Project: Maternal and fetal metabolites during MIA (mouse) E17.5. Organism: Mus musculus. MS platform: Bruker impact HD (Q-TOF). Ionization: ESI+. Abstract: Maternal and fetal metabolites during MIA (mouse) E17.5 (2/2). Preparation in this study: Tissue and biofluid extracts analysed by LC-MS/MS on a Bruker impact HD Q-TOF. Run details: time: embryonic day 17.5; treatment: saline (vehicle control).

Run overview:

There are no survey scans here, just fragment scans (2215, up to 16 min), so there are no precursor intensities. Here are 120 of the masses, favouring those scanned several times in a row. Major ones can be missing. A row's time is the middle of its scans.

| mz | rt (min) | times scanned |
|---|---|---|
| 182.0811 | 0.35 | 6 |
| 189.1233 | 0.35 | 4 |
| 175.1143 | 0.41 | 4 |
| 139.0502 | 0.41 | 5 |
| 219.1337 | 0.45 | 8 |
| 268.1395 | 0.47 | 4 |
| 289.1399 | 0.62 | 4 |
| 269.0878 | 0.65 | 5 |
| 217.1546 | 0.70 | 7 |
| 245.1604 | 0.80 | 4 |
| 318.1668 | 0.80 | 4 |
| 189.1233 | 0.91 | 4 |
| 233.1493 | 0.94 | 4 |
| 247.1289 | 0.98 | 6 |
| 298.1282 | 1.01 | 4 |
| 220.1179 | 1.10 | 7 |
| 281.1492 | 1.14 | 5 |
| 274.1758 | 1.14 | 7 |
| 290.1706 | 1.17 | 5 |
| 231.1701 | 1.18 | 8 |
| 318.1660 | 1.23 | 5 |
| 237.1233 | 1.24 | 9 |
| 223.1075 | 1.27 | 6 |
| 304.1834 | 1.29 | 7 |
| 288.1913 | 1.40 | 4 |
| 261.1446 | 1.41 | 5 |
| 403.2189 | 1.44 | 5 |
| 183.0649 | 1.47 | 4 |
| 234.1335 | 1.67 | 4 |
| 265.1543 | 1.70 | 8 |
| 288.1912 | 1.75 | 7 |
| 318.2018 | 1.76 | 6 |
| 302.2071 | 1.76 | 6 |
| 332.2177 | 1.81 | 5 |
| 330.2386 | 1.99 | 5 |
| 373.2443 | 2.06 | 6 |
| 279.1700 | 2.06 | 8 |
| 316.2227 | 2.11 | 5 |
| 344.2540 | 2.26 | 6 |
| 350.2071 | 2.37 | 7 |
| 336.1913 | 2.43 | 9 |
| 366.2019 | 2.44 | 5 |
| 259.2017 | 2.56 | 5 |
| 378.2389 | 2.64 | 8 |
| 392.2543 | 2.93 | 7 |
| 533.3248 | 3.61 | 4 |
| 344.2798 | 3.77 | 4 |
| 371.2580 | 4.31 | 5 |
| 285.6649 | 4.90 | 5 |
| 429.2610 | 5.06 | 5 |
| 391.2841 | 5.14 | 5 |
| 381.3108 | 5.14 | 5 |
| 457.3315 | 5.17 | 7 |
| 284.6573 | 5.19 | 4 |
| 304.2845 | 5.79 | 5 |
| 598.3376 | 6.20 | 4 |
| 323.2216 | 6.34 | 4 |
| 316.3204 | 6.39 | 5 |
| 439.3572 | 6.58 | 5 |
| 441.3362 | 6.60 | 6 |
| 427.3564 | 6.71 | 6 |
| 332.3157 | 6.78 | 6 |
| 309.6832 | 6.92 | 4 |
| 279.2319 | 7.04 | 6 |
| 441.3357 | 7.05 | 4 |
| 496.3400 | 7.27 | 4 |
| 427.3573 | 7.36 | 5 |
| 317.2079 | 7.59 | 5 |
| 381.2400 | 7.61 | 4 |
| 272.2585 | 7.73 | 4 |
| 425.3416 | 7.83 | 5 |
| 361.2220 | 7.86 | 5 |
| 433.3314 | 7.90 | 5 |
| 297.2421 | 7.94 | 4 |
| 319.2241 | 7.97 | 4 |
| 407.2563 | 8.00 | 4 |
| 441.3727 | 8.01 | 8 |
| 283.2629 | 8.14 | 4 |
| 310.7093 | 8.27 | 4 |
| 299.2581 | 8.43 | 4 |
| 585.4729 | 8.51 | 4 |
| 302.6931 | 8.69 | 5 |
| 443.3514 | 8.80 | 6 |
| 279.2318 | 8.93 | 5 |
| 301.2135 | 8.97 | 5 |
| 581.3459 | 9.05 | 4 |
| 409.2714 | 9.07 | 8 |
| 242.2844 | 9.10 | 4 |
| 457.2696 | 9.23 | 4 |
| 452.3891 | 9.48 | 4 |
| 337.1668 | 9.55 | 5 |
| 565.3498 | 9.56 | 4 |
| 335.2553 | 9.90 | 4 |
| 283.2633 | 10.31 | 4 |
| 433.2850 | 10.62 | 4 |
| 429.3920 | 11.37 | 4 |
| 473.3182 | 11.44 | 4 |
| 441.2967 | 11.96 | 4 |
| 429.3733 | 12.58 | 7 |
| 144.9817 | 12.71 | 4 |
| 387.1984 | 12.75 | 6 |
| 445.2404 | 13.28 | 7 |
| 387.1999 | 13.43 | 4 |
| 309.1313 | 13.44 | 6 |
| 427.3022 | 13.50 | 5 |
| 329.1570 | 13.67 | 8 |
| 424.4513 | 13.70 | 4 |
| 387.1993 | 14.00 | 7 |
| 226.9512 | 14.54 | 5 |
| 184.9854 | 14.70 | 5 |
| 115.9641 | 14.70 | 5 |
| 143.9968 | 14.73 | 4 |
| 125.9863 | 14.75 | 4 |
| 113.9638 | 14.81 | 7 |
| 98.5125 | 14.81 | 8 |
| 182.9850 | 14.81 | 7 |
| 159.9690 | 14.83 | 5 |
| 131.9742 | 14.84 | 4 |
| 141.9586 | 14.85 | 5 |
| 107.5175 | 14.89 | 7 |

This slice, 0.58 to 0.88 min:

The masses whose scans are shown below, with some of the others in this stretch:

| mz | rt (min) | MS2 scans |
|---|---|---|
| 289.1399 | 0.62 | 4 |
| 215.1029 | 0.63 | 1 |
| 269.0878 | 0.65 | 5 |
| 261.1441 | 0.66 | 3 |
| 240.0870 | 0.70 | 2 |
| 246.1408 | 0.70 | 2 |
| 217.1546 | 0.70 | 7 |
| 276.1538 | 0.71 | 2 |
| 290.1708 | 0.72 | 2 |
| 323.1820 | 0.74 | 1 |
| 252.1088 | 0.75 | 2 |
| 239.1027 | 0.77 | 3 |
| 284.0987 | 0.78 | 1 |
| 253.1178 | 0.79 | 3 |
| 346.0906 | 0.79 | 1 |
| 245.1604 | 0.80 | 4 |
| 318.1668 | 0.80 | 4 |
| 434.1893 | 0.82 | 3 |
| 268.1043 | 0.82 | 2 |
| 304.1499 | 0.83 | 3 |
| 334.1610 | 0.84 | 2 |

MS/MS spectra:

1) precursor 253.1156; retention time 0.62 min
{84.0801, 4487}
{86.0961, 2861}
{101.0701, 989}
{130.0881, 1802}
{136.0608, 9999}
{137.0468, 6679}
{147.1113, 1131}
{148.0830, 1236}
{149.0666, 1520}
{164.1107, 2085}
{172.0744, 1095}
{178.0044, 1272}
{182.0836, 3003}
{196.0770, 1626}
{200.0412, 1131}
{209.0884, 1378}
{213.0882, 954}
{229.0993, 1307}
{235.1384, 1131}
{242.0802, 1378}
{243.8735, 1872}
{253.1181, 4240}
By mass alone: 86.0961 C5H12N+, 84.0801 C5H10N+. Possible markers: 86.0961 (leucine or isoleucine immonium), 84.0801 (lysine or pipecolate immonium). No confident formula. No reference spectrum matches.

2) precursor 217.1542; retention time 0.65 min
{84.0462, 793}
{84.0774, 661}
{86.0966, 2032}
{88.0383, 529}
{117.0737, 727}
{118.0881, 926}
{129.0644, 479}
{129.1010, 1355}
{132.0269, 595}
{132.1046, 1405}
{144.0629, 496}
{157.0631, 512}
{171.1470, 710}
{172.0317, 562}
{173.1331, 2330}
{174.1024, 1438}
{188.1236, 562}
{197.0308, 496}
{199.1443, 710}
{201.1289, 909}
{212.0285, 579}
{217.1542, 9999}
Ion formula probably C10H21N2O3+. A better scan would help confirm this.

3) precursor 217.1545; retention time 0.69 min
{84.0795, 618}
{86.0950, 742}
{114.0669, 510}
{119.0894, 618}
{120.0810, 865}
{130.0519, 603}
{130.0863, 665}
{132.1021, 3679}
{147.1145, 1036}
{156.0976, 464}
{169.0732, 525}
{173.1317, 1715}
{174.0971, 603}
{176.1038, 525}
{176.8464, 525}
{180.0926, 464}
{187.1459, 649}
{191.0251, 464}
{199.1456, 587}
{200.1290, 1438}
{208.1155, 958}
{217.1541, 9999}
C10H21N2O3+; most likely C10H20N2O3 as [M+H]+. No structure assigned.

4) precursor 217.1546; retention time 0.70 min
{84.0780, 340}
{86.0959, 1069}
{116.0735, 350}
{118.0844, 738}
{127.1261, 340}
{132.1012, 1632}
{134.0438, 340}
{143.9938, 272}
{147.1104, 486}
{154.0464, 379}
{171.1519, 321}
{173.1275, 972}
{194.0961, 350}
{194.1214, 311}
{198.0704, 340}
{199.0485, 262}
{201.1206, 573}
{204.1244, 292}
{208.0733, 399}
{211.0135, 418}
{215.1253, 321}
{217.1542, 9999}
Ion formula probably C10H21N2O3+.

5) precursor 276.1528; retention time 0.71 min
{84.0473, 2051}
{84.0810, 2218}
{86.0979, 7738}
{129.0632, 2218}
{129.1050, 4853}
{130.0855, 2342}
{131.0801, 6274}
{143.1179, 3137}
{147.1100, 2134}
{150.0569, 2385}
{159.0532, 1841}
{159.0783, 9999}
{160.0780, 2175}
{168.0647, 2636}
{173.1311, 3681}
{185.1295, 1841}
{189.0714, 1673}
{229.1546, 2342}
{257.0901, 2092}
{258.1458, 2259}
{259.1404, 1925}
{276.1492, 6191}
Losses from the precursor: C5H7NO3 to 147.1100. By mass alone: 84.0810 C5H10N+. Possible markers: 84.0810 (lysine or pipecolate immonium). No confident formula. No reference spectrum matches.

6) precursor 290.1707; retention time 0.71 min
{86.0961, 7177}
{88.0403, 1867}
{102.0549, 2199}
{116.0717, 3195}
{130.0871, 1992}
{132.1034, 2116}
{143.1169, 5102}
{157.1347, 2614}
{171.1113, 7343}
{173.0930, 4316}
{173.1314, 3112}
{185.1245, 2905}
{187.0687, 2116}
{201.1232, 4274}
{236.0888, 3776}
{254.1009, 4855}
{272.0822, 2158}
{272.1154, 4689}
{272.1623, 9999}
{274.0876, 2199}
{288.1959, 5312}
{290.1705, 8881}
By mass alone: 102.0549 C4H8NO2+, 86.0961 C5H12N+. Possible markers: 86.0961 (leucine or isoleucine immonium). No confident formula. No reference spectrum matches.

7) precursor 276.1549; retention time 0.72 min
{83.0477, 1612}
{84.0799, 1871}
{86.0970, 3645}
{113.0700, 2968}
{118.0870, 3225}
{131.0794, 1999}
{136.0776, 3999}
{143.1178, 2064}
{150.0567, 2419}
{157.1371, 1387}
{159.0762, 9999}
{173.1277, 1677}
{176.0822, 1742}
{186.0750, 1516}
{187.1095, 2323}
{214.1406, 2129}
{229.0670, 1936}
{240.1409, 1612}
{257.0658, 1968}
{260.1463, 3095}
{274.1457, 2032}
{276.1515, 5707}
By mass alone: 159.0762 C6H11N2O3+, 143.1178 C7H15N2O+, 86.0970 C5H12N+. Possible markers: 86.0970 (leucine or isoleucine immonium). No confident formula. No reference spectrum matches.

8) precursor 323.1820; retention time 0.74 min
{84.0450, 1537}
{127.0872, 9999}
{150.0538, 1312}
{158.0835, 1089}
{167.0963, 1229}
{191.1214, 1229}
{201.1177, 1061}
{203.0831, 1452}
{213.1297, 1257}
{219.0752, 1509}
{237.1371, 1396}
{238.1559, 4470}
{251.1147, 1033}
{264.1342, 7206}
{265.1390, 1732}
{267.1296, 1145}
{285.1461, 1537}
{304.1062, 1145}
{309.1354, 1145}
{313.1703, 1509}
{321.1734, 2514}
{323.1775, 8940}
By mass alone: 127.0872 C6H11N2O+, 84.0450 C4H6NO+. Possible markers: 84.0450 (glutamate or glutamine fragment). No confident formula. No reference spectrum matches.

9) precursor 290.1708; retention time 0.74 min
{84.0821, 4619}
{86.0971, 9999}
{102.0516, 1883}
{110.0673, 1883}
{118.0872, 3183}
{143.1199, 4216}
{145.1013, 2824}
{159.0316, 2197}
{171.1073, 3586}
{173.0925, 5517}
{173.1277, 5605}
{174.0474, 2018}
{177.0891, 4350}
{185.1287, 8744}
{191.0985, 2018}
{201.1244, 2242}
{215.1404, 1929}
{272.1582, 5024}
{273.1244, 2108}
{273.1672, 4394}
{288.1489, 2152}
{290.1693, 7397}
Ion formula probably C12H24N3O5+.

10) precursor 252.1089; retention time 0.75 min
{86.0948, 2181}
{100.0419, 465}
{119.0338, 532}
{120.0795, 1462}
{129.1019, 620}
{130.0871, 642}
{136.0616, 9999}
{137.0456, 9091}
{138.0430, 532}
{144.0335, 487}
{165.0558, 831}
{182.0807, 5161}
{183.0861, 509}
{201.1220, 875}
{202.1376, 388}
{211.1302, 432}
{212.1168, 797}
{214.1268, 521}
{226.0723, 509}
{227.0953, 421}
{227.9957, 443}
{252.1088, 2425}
C10H14N5O3+; most likely C10H13N5O3 as [M+H]+. No structure assigned. Estimated probability 0.90.
Structure candidates for C10H13N5O3 [M+H]+, most likely first:
cordycepin, Nc1ncnc2c1ncn2C1OC(CO)CC1O: 0.26
5'-deoxyadenosine, CC1OC(n2cnc3c(N)ncnc32)C(O)C1O: 0.08
Oxetanocin A, Nc1ncnc2c1ncn2C1OC(CO)C1CO: 0.06
Nc1ncnc2c1ncn2C1OCC(CO)C1O: 0.03
other: 0.57
Fragment ions:
130.0871: C6H12NO2+
136.0616: C5H6N5+
137.0456: C5H5N4O+
252.1088: precursor

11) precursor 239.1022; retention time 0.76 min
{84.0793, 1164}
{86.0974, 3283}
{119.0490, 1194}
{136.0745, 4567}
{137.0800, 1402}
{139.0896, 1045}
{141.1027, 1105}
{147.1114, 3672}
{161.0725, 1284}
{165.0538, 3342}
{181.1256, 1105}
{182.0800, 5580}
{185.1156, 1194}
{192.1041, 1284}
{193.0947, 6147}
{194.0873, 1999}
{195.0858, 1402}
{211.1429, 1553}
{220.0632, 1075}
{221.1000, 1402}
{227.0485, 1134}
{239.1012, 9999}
Ion formula C11H15N2O4+; adduct and structure open.

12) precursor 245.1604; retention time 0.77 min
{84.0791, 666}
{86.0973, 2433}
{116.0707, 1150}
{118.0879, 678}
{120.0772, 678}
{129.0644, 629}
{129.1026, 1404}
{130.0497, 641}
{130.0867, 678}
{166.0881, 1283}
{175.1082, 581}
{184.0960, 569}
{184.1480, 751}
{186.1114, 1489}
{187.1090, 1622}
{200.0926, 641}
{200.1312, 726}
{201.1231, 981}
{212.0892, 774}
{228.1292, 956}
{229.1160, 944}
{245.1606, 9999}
Ion formula probably C10H21N4O3+. A better scan would help confirm this.

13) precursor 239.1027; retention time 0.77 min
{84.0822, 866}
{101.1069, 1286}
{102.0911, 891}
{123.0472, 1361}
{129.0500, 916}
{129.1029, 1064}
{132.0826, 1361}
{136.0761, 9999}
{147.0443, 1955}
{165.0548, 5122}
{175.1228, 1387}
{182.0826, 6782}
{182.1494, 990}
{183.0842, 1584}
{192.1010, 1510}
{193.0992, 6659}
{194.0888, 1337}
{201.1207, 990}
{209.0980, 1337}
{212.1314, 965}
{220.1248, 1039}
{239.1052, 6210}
By mass alone: 136.0761 C8H10NO+, 102.0911 C5H12NO+, 101.1069 C5H13N2+. Possible markers: 136.0761 (tyrosine immonium). No confident formula. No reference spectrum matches.

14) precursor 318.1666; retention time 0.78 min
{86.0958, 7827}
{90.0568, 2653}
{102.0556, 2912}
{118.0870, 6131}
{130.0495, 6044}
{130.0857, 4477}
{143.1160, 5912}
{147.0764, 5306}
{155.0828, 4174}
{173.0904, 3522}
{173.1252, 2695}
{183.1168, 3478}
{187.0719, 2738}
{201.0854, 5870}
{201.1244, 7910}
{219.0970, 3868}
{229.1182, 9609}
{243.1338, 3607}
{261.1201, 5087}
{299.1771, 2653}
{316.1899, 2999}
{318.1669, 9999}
Losses from the precursor: C2H5NO2 to 243.1338. By mass alone: 147.0764 C5H11N2O3+, 130.0495 C5H8NO3+, 102.0556 C4H8NO2+, 86.0958 C5H12N+. Possible markers: 86.0958 (leucine or isoleucine immonium). No confident formula. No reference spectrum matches.

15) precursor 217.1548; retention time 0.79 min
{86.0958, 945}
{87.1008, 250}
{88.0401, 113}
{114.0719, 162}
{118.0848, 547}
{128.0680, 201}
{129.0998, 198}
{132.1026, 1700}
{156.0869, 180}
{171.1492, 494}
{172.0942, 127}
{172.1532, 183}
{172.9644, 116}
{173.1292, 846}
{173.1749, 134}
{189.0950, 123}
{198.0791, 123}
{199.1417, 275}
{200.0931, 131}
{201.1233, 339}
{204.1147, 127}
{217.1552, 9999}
C10H21N2O3+; most likely C10H20N2O3 as [M+H]+. No structure assigned. Estimated probability 0.75. Likely class: Carboxylic acids and derivatives. A better scan would help confirm this.
Fragment ions:
86.0958: C5H12N+
88.0401: C3H6NO2+
132.1026: C6H14NO2+ (C4H7NO lost)
171.1492: C9H19N2O+ (CH2O2 lost)
173.1292: C8H17N2O2+ (C2H4O lost)
201.1233: C9H17N2O3+ (CH4 lost)
217.1552: precursor

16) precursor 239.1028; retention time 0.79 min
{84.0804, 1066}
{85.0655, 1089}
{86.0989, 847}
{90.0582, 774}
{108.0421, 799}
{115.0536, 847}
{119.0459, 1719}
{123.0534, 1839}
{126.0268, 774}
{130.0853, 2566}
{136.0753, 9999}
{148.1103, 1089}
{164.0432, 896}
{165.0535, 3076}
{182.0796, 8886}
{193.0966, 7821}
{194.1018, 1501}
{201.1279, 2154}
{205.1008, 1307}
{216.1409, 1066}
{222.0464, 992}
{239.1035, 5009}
[M+H]+ of C11H14N2O4; a weak lead is Gly-Tyr, NCC(=O)NC(Cc1ccc(O)cc1)C(=O)O or something close to it. Estimated probability 0.58. Likely class: Carboxylic acids and derivatives.
Fragment ions:
84.0804: C5H10N+
85.0655: C5H9O+
115.0536: C9H7+
119.0459: C3H7N2O3+
130.0853: C6H12NO2+
136.0753: C8H10NO+
165.0535: C9H9O3+ (C2H6N2O lost)
193.0966: C10H13N2O2+ (CH2O2 lost)
239.1035: precursor

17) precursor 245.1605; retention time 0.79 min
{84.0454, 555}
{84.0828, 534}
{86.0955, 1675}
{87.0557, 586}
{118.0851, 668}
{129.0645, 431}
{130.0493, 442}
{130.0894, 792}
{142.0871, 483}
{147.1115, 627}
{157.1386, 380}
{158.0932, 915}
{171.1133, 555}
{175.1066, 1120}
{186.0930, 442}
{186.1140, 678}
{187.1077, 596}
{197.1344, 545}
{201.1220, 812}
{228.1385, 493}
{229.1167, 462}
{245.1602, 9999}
Ion formula probably C10H21N4O3+. A better scan would help confirm this.

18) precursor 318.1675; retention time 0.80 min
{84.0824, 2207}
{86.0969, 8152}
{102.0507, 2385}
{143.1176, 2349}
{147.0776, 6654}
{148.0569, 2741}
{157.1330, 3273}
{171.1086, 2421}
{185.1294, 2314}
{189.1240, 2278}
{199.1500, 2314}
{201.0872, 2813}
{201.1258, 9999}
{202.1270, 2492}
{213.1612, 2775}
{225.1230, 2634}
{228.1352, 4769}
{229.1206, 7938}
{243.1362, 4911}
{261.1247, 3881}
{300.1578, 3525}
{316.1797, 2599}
Ion formula probably C16H25NNaO4+. Estimated probability 0.67.
Fragment ions:
86.0969: C5H12N+
147.0776: C8H12NaO+
189.1240: C11H18NaO+
201.1258: C12H18NaO+
228.1352: C13H19NNaO+ (C3H6O3 lost)
229.1206: C13H18NaO2+ (C3H7NO2 lost)
243.1362: C14H20NaO2+ (C2H5NO2 lost)
300.1578: C16H23NNaO3+ (H2O lost)

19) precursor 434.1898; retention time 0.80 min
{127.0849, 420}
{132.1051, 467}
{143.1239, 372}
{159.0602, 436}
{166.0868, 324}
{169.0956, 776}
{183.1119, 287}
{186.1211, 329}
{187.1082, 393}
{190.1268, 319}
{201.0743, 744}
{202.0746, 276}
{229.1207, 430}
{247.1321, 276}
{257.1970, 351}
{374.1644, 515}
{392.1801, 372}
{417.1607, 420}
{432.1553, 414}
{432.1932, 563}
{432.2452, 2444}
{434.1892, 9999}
Losses from the precursor: C2H2O to 392.1801. By mass alone: 166.0868 C9H12NO2+. No confident formula. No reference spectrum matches.

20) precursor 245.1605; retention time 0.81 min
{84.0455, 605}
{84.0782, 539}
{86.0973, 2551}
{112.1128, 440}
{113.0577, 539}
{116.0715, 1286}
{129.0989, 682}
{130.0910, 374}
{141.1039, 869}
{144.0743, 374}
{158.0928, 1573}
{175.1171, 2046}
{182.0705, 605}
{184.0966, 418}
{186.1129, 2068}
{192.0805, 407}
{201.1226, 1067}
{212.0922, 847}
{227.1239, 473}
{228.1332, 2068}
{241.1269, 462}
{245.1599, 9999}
C10H21N4O3+; most likely C10H20N4O3 as [M+H]+. No structure assigned. Estimated probability 0.81. Likely class: Carboxylic acids and derivatives.
Structure candidates for C10H20N4O3 [M+H]+, most likely first:
CC(C)C(=O)NC(CCCNC(=N)N)C(=O)O (in silico): 0.10
C4:0 N-Acyl Arginine, CCCC(=O)NC(CCCNC(=N)N)C(=O)O (in silico): 0.06
other: 0.84
Fragment ions:
86.0973: C5H12N+
112.1128: C7H14N+
116.0715: C5H10NO2+
158.0928: C6H12N3O2+ (C4H9NO lost)
184.0966: C9H14NO3+ (CH7N3 lost)
186.1129: C9H16NO3+ (CH5N3 lost)
201.1226: C9H17N2O3+ (CH4N2 lost)
228.1332: C10H18N3O3+ (NH3 lost)
245.1599: precursor

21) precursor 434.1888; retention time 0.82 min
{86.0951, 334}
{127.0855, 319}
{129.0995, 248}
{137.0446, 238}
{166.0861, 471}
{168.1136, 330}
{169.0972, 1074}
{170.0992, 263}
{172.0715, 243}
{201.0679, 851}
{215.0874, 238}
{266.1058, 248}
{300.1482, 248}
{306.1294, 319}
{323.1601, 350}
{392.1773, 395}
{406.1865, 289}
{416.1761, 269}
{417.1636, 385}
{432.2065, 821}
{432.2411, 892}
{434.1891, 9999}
Losses from the precursor: NH3 to 417.1636, C2H2O to 392.1773. By mass alone: 172.0715 C6H10N3O3+, 169.0972 C8H13N2O2+. No confident formula. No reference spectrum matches.

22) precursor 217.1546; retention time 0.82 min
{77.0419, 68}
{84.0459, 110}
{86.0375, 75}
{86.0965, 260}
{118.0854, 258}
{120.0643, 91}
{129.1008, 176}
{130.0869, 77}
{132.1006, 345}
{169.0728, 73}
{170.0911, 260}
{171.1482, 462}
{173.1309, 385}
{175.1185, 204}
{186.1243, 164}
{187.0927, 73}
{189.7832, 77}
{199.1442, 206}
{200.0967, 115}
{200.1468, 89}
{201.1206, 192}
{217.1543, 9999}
C10H21N2O3+; most likely C10H20N2O3 as [M+H]+. No structure assigned.

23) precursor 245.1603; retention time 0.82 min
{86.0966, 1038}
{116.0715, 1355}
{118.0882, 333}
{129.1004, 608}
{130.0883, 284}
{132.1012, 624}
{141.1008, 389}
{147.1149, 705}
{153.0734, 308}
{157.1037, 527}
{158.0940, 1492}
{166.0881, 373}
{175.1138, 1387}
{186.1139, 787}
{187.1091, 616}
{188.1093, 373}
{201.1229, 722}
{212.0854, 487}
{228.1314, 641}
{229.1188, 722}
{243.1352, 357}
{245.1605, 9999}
Ion formula probably C10H21N4O3+.

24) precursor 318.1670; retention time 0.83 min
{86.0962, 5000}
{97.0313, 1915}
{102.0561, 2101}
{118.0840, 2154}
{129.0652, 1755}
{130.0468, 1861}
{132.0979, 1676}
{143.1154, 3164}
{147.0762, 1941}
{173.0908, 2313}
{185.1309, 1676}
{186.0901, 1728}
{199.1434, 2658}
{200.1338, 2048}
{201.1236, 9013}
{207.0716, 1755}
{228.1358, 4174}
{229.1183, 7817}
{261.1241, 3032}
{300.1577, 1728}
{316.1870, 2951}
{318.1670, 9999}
Losses from the precursor: H2O to 300.1577. By mass alone: 147.0762 C5H11N2O3+, 129.0652 C5H9N2O2+, 86.0962 C5H12N+. Possible markers: 86.0962 (leucine or isoleucine immonium). No confident formula. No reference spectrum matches.

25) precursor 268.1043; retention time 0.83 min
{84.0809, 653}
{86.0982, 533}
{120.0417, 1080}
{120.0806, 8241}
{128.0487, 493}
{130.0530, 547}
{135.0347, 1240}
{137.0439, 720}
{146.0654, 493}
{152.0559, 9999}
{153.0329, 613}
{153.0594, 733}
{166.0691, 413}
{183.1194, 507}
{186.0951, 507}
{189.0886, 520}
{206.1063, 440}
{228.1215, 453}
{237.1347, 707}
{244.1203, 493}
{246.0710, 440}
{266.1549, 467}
Ion formula probably C10H14N5O4+. A better scan would help confirm this. Estimated probability 0.74.
Structure candidates for C10H13N5O4 [M+H]+, most likely first:
Adenosine, Nc1ncnc2c1ncn2C1OC(CO)C(O)C1O: 0.17
2-(6-aminopurin-9-yl)-5-methoxyoxolane-3,4-diol, COC1OC(n2cnc3c(N)ncnc32)C(O)C1O: 0.04
other: 0.79
Fragment ions:
84.0809: C5H10N+
120.0806: C8H10N+
152.0559: C5H6N5O+

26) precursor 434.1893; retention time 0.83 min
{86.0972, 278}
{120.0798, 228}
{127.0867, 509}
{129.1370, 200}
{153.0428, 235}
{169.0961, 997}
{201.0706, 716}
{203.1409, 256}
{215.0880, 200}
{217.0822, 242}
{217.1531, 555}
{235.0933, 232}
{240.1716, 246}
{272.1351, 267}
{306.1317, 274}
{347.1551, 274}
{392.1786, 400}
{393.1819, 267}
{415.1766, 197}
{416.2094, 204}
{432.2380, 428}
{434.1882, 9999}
Losses from the precursor: C2H2O to 392.1786. By mass alone: 127.0867 C6H11N2O+. No confident formula. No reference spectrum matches.

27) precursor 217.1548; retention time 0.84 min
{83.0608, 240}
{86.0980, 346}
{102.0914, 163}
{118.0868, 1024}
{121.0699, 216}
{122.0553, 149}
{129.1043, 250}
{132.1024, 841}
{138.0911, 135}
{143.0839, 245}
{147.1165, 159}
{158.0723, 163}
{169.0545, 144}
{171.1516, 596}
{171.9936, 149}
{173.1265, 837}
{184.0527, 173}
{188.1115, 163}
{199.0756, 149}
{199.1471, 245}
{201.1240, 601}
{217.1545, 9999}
C10H21N2O3+; most likely C10H20N2O3 as [M+H]+. No structure assigned.

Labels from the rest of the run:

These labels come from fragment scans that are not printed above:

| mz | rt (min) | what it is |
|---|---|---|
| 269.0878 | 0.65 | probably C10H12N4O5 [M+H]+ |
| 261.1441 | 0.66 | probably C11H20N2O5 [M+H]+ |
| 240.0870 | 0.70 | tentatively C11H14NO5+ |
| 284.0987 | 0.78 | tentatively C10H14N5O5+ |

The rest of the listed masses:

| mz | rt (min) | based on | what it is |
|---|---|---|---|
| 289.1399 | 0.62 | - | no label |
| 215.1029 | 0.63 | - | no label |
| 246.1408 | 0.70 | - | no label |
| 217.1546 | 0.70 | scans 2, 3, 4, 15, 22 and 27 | probably C10H20N2O3 [M+H]+ |
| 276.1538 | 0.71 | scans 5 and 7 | no label |
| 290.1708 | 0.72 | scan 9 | tentatively C12H24N3O5+ |
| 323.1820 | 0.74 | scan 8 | no label |
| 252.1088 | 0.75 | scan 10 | probably C10H13N5O3 [M+H]+ |
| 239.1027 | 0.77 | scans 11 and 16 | tentatively Gly-Tyr or an isomer, C11H14N2O4 [M+H]+ |
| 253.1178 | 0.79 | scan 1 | no label |
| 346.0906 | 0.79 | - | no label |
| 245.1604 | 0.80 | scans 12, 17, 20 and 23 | probably C10H20N4O3 [M+H]+ |
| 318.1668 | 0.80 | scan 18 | tentatively C16H25NNaO4+ |
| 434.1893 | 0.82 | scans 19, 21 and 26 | no label |
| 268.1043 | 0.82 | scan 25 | tentatively C10H14N5O4+ |
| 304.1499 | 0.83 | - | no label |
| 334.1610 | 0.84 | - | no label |